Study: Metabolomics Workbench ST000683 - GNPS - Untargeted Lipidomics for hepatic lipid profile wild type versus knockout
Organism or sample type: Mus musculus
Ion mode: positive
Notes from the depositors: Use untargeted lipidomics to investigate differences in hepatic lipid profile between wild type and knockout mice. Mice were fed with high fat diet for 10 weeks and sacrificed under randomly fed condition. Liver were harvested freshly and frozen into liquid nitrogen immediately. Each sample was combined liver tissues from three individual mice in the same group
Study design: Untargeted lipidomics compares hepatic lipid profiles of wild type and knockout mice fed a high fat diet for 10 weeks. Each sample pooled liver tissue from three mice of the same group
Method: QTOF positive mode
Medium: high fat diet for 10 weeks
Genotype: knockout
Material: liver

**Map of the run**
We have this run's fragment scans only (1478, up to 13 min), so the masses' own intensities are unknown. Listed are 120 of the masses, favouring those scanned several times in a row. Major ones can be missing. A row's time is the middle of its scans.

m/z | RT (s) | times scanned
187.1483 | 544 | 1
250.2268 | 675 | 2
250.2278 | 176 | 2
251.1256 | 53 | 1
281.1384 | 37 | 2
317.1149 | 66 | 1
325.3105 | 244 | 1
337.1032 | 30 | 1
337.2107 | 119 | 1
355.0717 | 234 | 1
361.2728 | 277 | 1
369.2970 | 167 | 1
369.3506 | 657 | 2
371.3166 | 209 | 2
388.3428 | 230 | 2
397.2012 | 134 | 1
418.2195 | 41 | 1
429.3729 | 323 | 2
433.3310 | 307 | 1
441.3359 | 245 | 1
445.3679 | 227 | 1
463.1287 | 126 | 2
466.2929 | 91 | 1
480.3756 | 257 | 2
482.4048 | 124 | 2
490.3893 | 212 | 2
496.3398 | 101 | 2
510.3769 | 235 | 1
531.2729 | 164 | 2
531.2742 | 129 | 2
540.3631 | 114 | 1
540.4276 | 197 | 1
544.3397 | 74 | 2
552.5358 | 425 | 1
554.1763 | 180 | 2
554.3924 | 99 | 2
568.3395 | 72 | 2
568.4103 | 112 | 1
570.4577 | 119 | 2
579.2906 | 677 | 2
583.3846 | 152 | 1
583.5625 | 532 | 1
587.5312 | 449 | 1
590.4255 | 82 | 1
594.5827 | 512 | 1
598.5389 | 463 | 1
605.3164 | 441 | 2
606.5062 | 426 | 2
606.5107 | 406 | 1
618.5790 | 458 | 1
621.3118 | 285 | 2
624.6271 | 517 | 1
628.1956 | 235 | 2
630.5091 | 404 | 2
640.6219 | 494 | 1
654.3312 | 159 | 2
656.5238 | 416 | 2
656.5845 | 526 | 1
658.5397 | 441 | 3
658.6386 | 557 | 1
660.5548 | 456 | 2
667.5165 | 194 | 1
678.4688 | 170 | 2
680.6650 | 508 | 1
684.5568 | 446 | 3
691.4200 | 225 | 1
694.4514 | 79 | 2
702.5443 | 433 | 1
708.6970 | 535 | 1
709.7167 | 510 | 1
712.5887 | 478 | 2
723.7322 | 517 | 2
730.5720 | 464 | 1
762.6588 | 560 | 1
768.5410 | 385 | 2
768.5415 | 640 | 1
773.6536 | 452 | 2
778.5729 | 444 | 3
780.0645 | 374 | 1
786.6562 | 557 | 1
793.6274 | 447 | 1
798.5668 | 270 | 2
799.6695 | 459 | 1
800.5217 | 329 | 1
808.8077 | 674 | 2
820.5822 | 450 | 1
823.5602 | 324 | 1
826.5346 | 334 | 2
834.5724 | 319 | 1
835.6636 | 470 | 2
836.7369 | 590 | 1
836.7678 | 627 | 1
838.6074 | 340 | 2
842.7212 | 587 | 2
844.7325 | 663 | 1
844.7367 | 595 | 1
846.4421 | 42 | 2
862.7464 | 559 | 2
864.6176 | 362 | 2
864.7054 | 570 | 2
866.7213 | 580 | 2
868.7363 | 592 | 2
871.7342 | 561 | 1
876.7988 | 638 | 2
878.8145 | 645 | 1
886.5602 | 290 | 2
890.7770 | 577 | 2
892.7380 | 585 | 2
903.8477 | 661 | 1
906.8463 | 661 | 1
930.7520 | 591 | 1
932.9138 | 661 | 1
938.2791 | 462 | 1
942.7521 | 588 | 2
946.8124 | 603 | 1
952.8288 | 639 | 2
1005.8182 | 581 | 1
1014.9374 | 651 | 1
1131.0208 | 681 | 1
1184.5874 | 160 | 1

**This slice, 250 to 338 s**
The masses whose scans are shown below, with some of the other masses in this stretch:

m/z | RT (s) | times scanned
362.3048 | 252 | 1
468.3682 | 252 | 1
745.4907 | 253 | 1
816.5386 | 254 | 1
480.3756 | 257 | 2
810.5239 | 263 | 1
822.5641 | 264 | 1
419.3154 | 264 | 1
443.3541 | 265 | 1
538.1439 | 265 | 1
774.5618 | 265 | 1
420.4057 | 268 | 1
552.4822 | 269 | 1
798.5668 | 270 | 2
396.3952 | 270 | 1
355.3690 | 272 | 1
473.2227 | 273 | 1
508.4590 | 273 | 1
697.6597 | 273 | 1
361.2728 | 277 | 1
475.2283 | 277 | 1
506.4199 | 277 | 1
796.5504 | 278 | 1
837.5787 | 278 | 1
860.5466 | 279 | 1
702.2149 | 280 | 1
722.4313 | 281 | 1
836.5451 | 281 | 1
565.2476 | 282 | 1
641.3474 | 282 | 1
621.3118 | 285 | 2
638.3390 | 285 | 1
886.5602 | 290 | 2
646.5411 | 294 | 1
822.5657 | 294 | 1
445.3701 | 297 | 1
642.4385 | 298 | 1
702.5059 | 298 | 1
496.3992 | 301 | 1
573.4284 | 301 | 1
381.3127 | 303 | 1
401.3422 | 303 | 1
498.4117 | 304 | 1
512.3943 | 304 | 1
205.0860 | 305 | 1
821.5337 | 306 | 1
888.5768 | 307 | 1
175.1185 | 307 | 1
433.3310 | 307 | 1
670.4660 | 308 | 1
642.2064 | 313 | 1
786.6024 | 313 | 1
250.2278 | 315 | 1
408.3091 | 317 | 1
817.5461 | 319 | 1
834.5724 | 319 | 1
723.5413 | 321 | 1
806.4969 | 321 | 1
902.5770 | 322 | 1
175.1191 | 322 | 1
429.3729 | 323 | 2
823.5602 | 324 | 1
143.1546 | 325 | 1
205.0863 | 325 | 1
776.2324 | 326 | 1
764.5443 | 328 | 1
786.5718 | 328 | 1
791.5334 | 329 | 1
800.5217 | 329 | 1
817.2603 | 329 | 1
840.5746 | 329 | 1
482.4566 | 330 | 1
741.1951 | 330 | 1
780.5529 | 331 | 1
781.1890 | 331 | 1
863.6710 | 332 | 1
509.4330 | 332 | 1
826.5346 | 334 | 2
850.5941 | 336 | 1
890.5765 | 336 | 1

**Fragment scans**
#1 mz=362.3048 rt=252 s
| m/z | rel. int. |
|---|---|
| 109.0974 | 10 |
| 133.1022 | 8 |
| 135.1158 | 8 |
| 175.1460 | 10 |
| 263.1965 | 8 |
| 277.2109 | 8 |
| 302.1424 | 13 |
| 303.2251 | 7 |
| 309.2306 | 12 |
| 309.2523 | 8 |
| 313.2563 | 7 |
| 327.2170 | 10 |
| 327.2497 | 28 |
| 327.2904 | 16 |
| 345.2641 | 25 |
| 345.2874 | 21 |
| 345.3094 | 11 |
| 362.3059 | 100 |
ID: Ion formula probably C23H40NO2+.

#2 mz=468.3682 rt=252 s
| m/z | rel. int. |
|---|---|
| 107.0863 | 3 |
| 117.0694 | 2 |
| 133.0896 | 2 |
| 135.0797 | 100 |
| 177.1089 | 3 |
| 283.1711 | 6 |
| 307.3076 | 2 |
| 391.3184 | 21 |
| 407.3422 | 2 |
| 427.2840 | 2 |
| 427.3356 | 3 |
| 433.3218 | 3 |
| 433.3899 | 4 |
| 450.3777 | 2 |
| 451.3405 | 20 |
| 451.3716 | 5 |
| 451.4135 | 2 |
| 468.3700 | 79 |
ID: Ion C27H50NO5+, likely [M+NH4]+ of C27H46O5; structure open. Estimated probability 0.82.
Peaks:
  468.3700: C27H50NO5+ precursor
  451.3405: C27H47O5+
  391.3184: C25H43O3+
  135.0797: C9H11O+

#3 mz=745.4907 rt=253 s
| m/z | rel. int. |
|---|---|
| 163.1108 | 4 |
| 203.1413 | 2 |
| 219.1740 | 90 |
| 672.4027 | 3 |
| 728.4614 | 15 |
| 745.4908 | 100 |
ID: Tentatively CC(C)(C)c1cc(Cn2c(=O)n(Cc3cc(C(C)(C)C)c(O)c(C(C)(C)C)c3)c(=O)n(Cc3cc(C(C)(C)C)c(O)c(C(C)(C)C)c3)c2=O)ccc1O (C44H61N3O6, [M+NH4]+). Estimated probability 0.67.
Structure candidates for C44H61N3O6 [M+NH4]+, most likely first:
  CC(C)(C)c1cc(Cn2c(=O)n(Cc3cc(C(C)(C)C)c(O)c(C(C)(C)C)c3)c(=O)n(Cc3cc(C(C)(C)C)c(O)c(C(C)(C)C)c3)c2=O)ccc1O (0.67)
  something else (0.33)
Peaks:
  745.4908: C44H65N4O6+ precursor
  728.4614: C44H62N3O6+
  219.1740: C15H23O+
  163.1108: C11H15O+

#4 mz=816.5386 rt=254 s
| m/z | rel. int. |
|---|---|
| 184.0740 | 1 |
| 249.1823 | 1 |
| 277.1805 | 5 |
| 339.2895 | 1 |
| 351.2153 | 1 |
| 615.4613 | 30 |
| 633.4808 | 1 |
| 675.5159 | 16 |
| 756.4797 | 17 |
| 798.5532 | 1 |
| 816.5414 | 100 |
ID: Ion formula probably C43H79NO11P+. Estimated probability 0.64.
Structure candidates for C43H78NO11P [M+H]+, most likely first:
  CCCCCCCCC=CCCCCCCCC(=O)OCC(COP(=O)(O)OCCN)OC(=O)CCCC=CCC1C(O)CC(O)C1C=CC(O)CCCCC (0.11)
  CCCCCCCCC=CCCCCCCC=COC(COC(=O)CCCC=CCC1C(O)CC(O)OC1C=CC(O)CCCCC)COP(=O)(O)OCCN (0.05)
  CCCCCCC=CCCCCCCCCCC(=O)OC(COC(=O)CCCCCCC1C(O)CC(=O)C1C=CC(O)CCCCC)COP(=O)(O)OCCN (0.03)
  CCCCCCC=CCCCCCCCCC=COCC(COP(=O)(O)OCCN)OC(=O)CCCCC(=O)CC1C(O)CC(O)C1C=CC(O)CCCCC (0.03)
  something else (0.78)
Peaks:
  816.5414: C43H79NO11P+ precursor
  756.4797: C40H71NO10P+
  675.5159: C41H71O7+
  277.1805: C17H25O3+

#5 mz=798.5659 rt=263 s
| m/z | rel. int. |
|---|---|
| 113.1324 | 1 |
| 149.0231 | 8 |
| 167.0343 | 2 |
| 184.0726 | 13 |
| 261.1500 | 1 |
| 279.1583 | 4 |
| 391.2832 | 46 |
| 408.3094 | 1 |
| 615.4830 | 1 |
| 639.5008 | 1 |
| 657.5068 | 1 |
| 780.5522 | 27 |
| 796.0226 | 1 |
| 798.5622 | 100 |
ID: A weak lead: PC 36:4;O, C44H80NO9P, [M+H]+. This scan alone may not settle the call. Estimated probability 0.55.
Peaks:
  798.5622: C44H81NO9P+ precursor
  780.5522: C44H79NO8P+
  391.2832: C24H39O4+
  279.1583: C16H23O4+
  184.0726: C5H15NO4P+
  167.0343: C8H7O4+
  149.0231: C8H5O3+

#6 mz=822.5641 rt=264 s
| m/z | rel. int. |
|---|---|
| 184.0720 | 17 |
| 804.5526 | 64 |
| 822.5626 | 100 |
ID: Ion C46H81NO9P+, likely [M+H]+ of C46H80NO9P; structure open. Estimated probability 0.95. Likely class: Glycerophospholipids.
Peaks:
  822.5626: C46H81NO9P+ precursor
  804.5526: C46H79NO8P+
  184.0720: C5H15NO4P+

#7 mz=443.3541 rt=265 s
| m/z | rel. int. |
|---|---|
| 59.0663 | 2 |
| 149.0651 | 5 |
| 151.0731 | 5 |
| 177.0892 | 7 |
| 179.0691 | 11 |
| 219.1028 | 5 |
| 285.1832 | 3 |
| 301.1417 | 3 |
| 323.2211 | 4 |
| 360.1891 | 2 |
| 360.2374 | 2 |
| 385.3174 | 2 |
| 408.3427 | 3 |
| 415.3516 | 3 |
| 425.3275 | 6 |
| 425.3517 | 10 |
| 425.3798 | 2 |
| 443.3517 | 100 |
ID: Ion formula probably C29H47O3+. This scan alone may not settle the call.

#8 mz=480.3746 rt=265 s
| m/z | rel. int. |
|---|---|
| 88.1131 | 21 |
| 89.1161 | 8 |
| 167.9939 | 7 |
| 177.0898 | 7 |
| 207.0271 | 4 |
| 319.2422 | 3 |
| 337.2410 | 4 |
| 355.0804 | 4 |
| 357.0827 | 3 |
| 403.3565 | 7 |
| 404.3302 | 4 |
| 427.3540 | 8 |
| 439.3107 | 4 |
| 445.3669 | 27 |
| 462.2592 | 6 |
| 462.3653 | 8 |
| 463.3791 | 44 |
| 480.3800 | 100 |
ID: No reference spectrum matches. Ranked ion formulas (unconfirmed): C27H50N3O4+ 0.56. If right, neutral C27H49N3O4, [M+H]+. If C27H50N3O4+: assigned product ions: 462.3653 C27H48N3O3+, 427.3540 C24H47N2O4+, 404.3302 C24H42N3O2+, 319.2422 C24H31+, 88.1131 C5H14N+. Neutral losses: H2O to 462.3653.

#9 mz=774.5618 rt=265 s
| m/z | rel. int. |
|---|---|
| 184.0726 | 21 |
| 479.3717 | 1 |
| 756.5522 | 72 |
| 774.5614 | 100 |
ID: A weak lead: PS O-36:2, C42H80NO9P, [M+H]+. Estimated probability 0.64.
Peaks:
  774.5614: C42H81NO9P+ precursor
  756.5522: C42H79NO8P+
  184.0726: C5H15NO4P+

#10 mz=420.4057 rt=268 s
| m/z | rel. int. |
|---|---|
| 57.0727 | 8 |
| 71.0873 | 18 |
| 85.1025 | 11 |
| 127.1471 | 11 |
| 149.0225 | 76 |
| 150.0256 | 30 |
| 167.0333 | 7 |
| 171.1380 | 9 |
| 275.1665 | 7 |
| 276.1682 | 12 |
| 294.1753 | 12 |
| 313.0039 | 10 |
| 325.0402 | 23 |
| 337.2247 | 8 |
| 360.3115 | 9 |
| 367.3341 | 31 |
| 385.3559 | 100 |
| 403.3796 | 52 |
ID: Ion C24H54NO4+, likely [M+NH4]+ of C24H50O4; structure open.

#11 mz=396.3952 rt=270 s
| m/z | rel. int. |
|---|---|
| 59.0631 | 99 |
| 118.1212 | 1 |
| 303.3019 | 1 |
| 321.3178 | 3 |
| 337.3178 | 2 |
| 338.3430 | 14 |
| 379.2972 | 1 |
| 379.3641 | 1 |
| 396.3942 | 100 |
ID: Ion formula probably C24H50N3O+. Another ion of the same compound would help confirm this.

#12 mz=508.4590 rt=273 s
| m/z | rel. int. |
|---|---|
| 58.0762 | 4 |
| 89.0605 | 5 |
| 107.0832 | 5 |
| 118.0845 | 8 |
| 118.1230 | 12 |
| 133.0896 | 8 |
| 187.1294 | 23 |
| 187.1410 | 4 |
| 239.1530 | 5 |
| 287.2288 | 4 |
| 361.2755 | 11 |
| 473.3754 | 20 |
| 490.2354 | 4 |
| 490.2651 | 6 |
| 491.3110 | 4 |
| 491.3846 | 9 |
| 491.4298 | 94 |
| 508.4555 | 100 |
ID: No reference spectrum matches. No confident formula. Fragments with one fitting formula: 118.1230 C6H16NO+, 89.0605 C4H9O2+.

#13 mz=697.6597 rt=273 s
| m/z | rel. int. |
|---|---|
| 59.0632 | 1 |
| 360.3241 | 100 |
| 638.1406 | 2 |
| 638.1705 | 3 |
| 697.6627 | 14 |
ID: Ion formula probably C44H86N2NaO2+. This scan alone may not settle the call. Estimated probability 0.85.

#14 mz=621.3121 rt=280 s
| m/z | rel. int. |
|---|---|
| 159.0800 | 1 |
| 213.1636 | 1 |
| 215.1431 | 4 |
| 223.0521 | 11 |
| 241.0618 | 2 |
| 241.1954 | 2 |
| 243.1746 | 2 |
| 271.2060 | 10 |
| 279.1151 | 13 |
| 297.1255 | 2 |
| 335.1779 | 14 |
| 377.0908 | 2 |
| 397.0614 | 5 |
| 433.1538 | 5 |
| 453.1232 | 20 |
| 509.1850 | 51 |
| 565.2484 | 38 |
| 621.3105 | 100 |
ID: Ion C33H51O7P2+, likely [M+H]+ of C33H50O7P2; structure open. Estimated probability 0.95.
Peaks:
  621.3105: C33H51O7P2+ precursor
  565.2484: C29H43O7P2+
  509.1850: C25H35O7P2+
  453.1232: C21H27O7P2+
  433.1538: C19H31O7P2+
  397.0614: C17H19O7P2+
  271.2060: C19H27O+
  223.0521: C11H12O3P+
  215.1431: C15H19O+

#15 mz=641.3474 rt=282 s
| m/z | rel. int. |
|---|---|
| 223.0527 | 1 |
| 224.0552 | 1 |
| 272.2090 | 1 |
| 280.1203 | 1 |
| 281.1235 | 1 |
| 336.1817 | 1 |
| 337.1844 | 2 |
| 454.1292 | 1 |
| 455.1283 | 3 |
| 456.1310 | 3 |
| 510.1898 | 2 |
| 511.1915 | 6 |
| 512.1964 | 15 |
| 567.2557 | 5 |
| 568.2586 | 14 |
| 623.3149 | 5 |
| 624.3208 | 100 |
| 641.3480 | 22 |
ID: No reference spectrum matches. Ranked ion formulas (unconfirmed): C28H53N2O14+ 0.29; C41H45N4O3+ 0.18. Neutral losses: NH3 to 624.3208.

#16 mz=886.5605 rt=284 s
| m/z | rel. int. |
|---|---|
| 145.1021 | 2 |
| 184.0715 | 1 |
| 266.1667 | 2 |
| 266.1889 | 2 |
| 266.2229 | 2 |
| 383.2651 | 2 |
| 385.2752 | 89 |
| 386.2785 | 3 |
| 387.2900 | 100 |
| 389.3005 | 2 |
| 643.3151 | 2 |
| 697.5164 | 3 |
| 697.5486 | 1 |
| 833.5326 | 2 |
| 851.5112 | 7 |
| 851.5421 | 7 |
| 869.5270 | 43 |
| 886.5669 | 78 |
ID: Ion C50H81NO10P+, likely [M+NH4]+ of C50H77O10P; structure open. Estimated probability 0.98.
Peaks:
  886.5669: C50H81NO10P+ precursor
  869.5270: C50H78O10P+
  387.2900: C25H39O3+
  385.2752: C25H37O3+

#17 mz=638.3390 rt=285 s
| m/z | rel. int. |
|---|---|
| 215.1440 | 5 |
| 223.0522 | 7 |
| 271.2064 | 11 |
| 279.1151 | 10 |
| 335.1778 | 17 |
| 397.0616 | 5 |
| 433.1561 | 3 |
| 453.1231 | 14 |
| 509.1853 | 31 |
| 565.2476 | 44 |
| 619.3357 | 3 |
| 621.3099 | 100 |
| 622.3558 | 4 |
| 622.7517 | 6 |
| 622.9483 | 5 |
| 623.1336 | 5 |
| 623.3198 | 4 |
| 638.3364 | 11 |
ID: Appears at about the same time as scan 14, and together they fit one molecule, C33H50O7P2, as [M+H]+ there and [M+NH4]+ here. The ion is then C33H54NO7P2+.
Structure candidates for C33H50O7P2 [M+NH4]+, most likely first:
  CC(C)(C)c1ccc(OP2OCC3(CO2)COP(=O)(Oc2ccc(C(C)(C)C)cc2C(C)(C)C)OC3)c(C(C)(C)C)c1 (0.39)
  something else (0.61)
Peaks:
  638.3364: C33H54NO7P2+ precursor
  621.3099: C33H51O7P2+
  565.2476: C29H43O7P2+
  509.1853: C25H35O7P2+
  453.1231: C21H27O7P2+
  397.0616: C17H19O7P2+
  271.2064: C19H27O+
  223.0522: C11H12O3P+
  215.1440: C15H19O+

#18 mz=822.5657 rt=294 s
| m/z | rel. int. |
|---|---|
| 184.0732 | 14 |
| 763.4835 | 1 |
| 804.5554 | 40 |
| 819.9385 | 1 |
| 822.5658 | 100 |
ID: Likely the lipid PC 38:6;O (C46H80NO9P, [M+H]+). Estimated probability 0.83.
Peaks:
  822.5658: C46H81NO9P+ precursor
  804.5554: C46H79NO8P+
  184.0732: C5H15NO4P+

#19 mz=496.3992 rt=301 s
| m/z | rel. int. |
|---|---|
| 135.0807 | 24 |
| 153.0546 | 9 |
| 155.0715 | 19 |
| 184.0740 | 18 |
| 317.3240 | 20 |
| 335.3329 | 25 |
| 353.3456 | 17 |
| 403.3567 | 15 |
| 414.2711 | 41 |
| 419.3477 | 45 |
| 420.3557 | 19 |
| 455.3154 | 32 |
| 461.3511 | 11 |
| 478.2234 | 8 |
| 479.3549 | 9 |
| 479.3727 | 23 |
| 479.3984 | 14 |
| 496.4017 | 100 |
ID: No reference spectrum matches. No confident formula. Neutral losses: NH3 to 479.3727.

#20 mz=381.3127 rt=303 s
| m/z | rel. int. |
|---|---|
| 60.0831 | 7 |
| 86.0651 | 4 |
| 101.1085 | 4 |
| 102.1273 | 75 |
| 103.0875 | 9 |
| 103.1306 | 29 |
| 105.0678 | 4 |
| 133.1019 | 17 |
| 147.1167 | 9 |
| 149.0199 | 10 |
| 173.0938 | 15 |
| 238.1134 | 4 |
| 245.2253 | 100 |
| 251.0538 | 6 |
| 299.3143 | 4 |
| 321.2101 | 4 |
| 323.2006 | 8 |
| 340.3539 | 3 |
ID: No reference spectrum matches. Ranked ion formulas (unconfirmed): C22H41N2O3+ 0.11. Fragments with one fitting formula: 147.1167 C11H15+, 133.1019 C10H13+, 103.0875 C4H11N2O+, 102.1273 C6H16N+.

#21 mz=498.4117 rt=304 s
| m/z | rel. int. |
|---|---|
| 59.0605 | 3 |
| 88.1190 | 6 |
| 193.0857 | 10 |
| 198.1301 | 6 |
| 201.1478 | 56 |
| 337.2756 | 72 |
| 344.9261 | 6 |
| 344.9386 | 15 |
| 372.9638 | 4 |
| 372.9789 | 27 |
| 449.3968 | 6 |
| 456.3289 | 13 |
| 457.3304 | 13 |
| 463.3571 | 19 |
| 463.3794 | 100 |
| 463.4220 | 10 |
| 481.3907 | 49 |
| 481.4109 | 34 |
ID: Ion formula probably C29H56NO5+. Estimated probability 0.73.
Peaks:
  481.3907: C29H53O5+
  463.3794: C29H51O4+
  337.2756: C21H37O3+
  201.1478: C11H21O3+
  193.0857: C11H13O3+

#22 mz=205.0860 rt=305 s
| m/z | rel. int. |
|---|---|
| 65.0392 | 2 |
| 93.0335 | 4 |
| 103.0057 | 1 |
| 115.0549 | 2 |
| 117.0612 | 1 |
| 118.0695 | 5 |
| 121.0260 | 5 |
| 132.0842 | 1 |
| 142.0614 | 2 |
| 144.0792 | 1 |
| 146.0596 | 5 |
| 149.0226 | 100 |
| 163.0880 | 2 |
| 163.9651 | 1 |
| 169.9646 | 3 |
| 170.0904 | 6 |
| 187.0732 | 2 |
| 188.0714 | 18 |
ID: [M+H-H2O]+ of C12H14O4; a weak lead is Monobutyl phthalate, CCCCOC(=O)c1ccccc1C(=O)O or something close to it. Estimated probability 0.62.
Structure candidates for C12H14O4 [M+H-H2O]+, most likely first:
  Monobutyl phthalate, CCCCOC(=O)c1ccccc1C(=O)O (0.36)
  something else (0.64)
Peaks:
  149.0226: C8H5O3+

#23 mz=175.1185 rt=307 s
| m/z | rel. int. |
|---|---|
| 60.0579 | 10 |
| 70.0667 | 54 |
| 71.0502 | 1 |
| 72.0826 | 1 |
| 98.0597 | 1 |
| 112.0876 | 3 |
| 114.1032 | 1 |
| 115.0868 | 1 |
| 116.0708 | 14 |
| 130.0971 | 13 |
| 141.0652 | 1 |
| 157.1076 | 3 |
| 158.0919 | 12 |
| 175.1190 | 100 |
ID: Putatively Arginine (C6H14N4O2, [M+H]+): N=C(N)NCCCC(N)C(=O)O.
Peaks:
  175.1190: C6H15N4O2+ precursor
  158.0919: C6H12N3O2+
  157.1076: C6H13N4O+
  130.0971: C5H12N3O+
  116.0708: C5H10NO2+
  115.0868: C5H11N2O+
  114.1032: C5H12N3+
  112.0876: C5H10N3+
  98.0597: C5H8NO+
  71.0502: C4H7O+

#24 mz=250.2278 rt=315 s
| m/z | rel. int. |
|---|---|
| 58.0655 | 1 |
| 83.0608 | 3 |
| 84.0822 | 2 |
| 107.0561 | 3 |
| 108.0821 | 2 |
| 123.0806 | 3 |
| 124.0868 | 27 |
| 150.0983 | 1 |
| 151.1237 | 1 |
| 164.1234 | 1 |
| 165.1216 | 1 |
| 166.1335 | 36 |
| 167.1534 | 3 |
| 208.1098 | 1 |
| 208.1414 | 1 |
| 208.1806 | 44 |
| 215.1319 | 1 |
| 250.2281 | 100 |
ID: Ion C15H28N3+, likely [M+H]+ of C15H27N3; structure open. Estimated probability 0.87.
Peaks:
  250.2281: C15H28N3+ precursor
  208.1806: C12H22N3+
  167.1534: C10H19N2+
  166.1335: C9H16N3+
  124.0868: C6H10N3+
  83.0608: C4H7N2+

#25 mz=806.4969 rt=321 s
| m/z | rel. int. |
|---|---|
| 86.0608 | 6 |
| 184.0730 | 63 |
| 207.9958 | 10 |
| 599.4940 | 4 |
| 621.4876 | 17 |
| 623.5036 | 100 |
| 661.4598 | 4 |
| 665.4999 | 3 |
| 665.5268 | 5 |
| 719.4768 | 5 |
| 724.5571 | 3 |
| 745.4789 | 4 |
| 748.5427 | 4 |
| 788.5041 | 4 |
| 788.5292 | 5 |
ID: A weak lead: PS 38:7, C44H72NO10P, [M+H]+. Estimated probability 0.68.
Peaks:
  661.4598: C39H66O6P+
  623.5036: C41H67O4+
  184.0730: C5H15NO4P+
  86.0608: C4H8NO+

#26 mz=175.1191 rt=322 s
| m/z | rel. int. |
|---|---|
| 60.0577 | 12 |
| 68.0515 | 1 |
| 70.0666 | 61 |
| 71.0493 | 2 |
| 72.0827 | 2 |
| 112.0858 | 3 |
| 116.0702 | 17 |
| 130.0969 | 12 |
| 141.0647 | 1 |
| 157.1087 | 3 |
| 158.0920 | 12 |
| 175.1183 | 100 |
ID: [M+H]+, C6H14N4O2, N=C(N)NCCCC(N)C(=O)O, Arginine [level 2].
Peaks:
  175.1183: C6H15N4O2+ precursor
  158.0920: C6H12N3O2+
  157.1087: C6H13N4O+
  130.0969: C5H12N3O+
  116.0702: C5H10NO2+
  112.0858: C5H10N3+
  71.0493: C4H7O+

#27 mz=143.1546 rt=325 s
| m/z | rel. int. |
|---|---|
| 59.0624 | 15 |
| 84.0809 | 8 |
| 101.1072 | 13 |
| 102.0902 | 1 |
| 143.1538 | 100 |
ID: Ion C8H19N2+, likely [M+H]+ of C8H18N2; structure open. Estimated probability 0.87.
Structure candidates for C8H18N2 [M+H]+, most likely first:
  N,N'-di(propan-2-yl)ethene-1,2-diamine, CC(C)NC=CNC(C)C (0.06)
  N,N'-di(propan-2-yl)ethanimidamide, CC(=NC(C)C)NC(C)C (0.06)
  something else (0.88)
Peaks:
  143.1538: C8H19N2+ precursor
  101.1072: C5H13N2+
  84.0809: C5H10N+

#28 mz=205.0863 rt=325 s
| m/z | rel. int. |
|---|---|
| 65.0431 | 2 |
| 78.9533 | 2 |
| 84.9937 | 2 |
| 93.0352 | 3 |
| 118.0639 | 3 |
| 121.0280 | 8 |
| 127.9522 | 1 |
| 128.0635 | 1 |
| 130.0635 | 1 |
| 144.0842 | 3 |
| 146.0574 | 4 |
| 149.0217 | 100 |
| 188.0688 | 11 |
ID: Ion formula probably C12H13O3+. This scan alone may not settle the call. Much of the strong signal is not assigned to this ion.

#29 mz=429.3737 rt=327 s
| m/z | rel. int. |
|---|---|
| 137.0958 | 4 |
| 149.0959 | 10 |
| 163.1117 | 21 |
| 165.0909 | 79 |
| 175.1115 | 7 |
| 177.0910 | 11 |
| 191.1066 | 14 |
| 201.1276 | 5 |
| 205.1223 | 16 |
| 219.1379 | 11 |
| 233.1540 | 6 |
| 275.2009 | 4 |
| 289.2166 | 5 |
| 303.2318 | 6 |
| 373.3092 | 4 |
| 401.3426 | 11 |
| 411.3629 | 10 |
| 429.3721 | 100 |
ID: The ion is C29H49O2+. Estimated probability 0.99.
Peaks:
  429.3721: C29H49O2+ precursor
  411.3629: C29H47O+
  401.3426: C27H45O2+
  373.3092: C25H41O2+
  303.2318: C20H31O2+
  289.2166: C19H29O2+
  275.2009: C18H27O2+
  233.1540: C15H21O2+
  219.1379: C14H19O2+
  205.1223: C13H17O2+
  201.1276: C14H17O+
  191.1066: C12H15O2+
  177.0910: C11H13O2+
  175.1115: C12H15O+
  165.0909: C10H13O2+
  163.1117: C11H15O+
  149.0959: C10H13O+
  137.0958: C9H13O+

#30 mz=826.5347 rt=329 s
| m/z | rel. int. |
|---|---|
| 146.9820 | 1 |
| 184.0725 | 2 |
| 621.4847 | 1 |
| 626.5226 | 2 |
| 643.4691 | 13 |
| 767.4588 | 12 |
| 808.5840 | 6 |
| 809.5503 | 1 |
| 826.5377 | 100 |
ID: Ion C46H78NNaO8P+, likely [M+Na]+ of C46H78NO8P; structure open. Estimated probability 0.98.
Peaks:
  826.5377: C46H78NNaO8P+ precursor
  767.4588: C43H69NaO8P+
  146.9820: C2H5NaO4P+

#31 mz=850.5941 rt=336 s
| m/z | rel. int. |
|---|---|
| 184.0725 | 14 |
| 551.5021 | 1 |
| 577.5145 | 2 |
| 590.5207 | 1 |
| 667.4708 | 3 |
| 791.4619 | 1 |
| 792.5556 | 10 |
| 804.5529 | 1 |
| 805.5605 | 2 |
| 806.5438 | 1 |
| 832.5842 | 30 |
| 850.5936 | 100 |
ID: Likely the lipid PC 40:6;O (C48H84NO9P, [M+H]+). Estimated probability 0.81.
Peaks:
  850.5936: C48H85NO9P+ precursor
  832.5842: C48H83NO8P+
  792.5556: C45H79NO8P+
  667.4708: C38H68O7P+
  551.5021: C35H67O4+
  184.0725: C5H15NO4P+

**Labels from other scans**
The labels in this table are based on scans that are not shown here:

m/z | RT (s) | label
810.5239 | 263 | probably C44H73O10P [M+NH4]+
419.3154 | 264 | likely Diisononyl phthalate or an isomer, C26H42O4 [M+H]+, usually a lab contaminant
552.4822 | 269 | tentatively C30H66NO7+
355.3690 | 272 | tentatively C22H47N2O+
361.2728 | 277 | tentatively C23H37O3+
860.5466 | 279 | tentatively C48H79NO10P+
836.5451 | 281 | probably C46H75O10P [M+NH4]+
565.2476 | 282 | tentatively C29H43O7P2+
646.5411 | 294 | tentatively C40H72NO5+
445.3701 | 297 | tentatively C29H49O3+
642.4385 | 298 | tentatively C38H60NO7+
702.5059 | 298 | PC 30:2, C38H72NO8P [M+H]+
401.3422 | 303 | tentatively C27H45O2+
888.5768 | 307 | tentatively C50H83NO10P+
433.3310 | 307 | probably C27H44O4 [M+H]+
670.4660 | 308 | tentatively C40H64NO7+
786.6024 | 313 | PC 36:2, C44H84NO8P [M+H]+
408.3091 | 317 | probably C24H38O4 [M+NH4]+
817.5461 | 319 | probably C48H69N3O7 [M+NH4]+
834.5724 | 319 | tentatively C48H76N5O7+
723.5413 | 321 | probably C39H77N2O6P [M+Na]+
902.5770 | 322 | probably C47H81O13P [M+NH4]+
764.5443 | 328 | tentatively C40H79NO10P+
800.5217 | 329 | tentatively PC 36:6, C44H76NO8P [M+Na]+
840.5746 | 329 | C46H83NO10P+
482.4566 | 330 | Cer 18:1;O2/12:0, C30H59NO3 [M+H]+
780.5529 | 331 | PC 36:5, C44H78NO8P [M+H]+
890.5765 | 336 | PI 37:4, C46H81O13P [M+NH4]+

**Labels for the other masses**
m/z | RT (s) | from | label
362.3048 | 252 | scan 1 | tentatively C23H40NO2+
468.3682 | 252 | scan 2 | probably C27H46O5 [M+NH4]+
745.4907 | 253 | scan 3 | tentatively CC(C)(C)c1cc(Cn2c(=O)n(Cc3cc(C(C)(C)C)c(O)c(C(C)(C)C)c3)c(=O)n(Cc3cc(C(C)(C)C)c(O)c(C(C)(C)C)c3)c2=O)ccc1O, C44H61N3O6 [M+NH4]+, usually a lab contaminant
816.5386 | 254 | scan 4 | tentatively C43H79NO11P+
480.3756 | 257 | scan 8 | unknown
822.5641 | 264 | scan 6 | probably C46H80NO9P [M+H]+
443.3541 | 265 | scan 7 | tentatively C29H47O3+
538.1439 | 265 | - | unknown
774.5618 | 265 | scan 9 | tentatively PS O-36:2, C42H80NO9P [M+H]+
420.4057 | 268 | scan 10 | probably C24H50O4 [M+NH4]+
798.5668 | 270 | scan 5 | tentatively PC 36:4;O, C44H80NO9P [M+H]+
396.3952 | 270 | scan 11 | tentatively C24H50N3O+
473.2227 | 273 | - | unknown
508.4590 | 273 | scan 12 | unknown
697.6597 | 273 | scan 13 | tentatively C44H86N2NaO2+
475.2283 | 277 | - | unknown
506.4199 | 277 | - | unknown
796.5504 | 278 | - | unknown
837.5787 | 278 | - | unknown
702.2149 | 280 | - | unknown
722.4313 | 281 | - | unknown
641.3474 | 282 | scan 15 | unknown
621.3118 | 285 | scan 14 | probably C33H50O7P2 [M+H]+
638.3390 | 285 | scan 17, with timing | probably [M+NH4]+ of the molecule that gives 621.3118 (C33H50O7P2)
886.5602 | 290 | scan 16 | probably C50H77O10P [M+NH4]+
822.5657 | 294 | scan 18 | likely PC 38:6;O, C46H80NO9P [M+H]+
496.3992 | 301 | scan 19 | unknown
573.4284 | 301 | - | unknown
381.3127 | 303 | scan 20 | unknown
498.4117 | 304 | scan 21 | tentatively C29H56NO5+
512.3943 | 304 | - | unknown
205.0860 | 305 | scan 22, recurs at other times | tentatively Monobutyl phthalate or an isomer, C12H14O4 [M+H-H2O]+, usually a lab contaminant (perhaps background, or a peak's tail)
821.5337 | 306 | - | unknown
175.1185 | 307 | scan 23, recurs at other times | putatively Arginine, C6H14N4O2 [M+H]+ (perhaps background, or a peak's tail)
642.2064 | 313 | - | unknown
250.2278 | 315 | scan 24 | probably C15H27N3 [M+H]+
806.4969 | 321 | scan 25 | tentatively PS 38:7, C44H72NO10P [M+H]+
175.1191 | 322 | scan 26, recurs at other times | putatively Arginine, C6H14N4O2 [M+H]+ (perhaps background, or a peak's tail)
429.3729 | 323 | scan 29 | C29H49O2+
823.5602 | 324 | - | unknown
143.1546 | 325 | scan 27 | probably C8H18N2 [M+H]+
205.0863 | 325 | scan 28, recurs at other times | tentatively C12H13O3+ (the spectrum may be mixed) (perhaps background, or a peak's tail)
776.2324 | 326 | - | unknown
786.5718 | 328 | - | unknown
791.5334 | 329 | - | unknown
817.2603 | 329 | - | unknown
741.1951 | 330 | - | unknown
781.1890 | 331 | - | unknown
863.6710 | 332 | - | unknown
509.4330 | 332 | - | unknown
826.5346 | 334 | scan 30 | probably C46H78NO8P [M+Na]+
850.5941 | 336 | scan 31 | likely PC 40:6;O, C48H84NO9P [M+H]+

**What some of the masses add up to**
- At 285 s, 2 masses probably come from one molecule, C33H50O7P2: 621.3118 [M+H]+ and 638.3390 [M+NH4]+.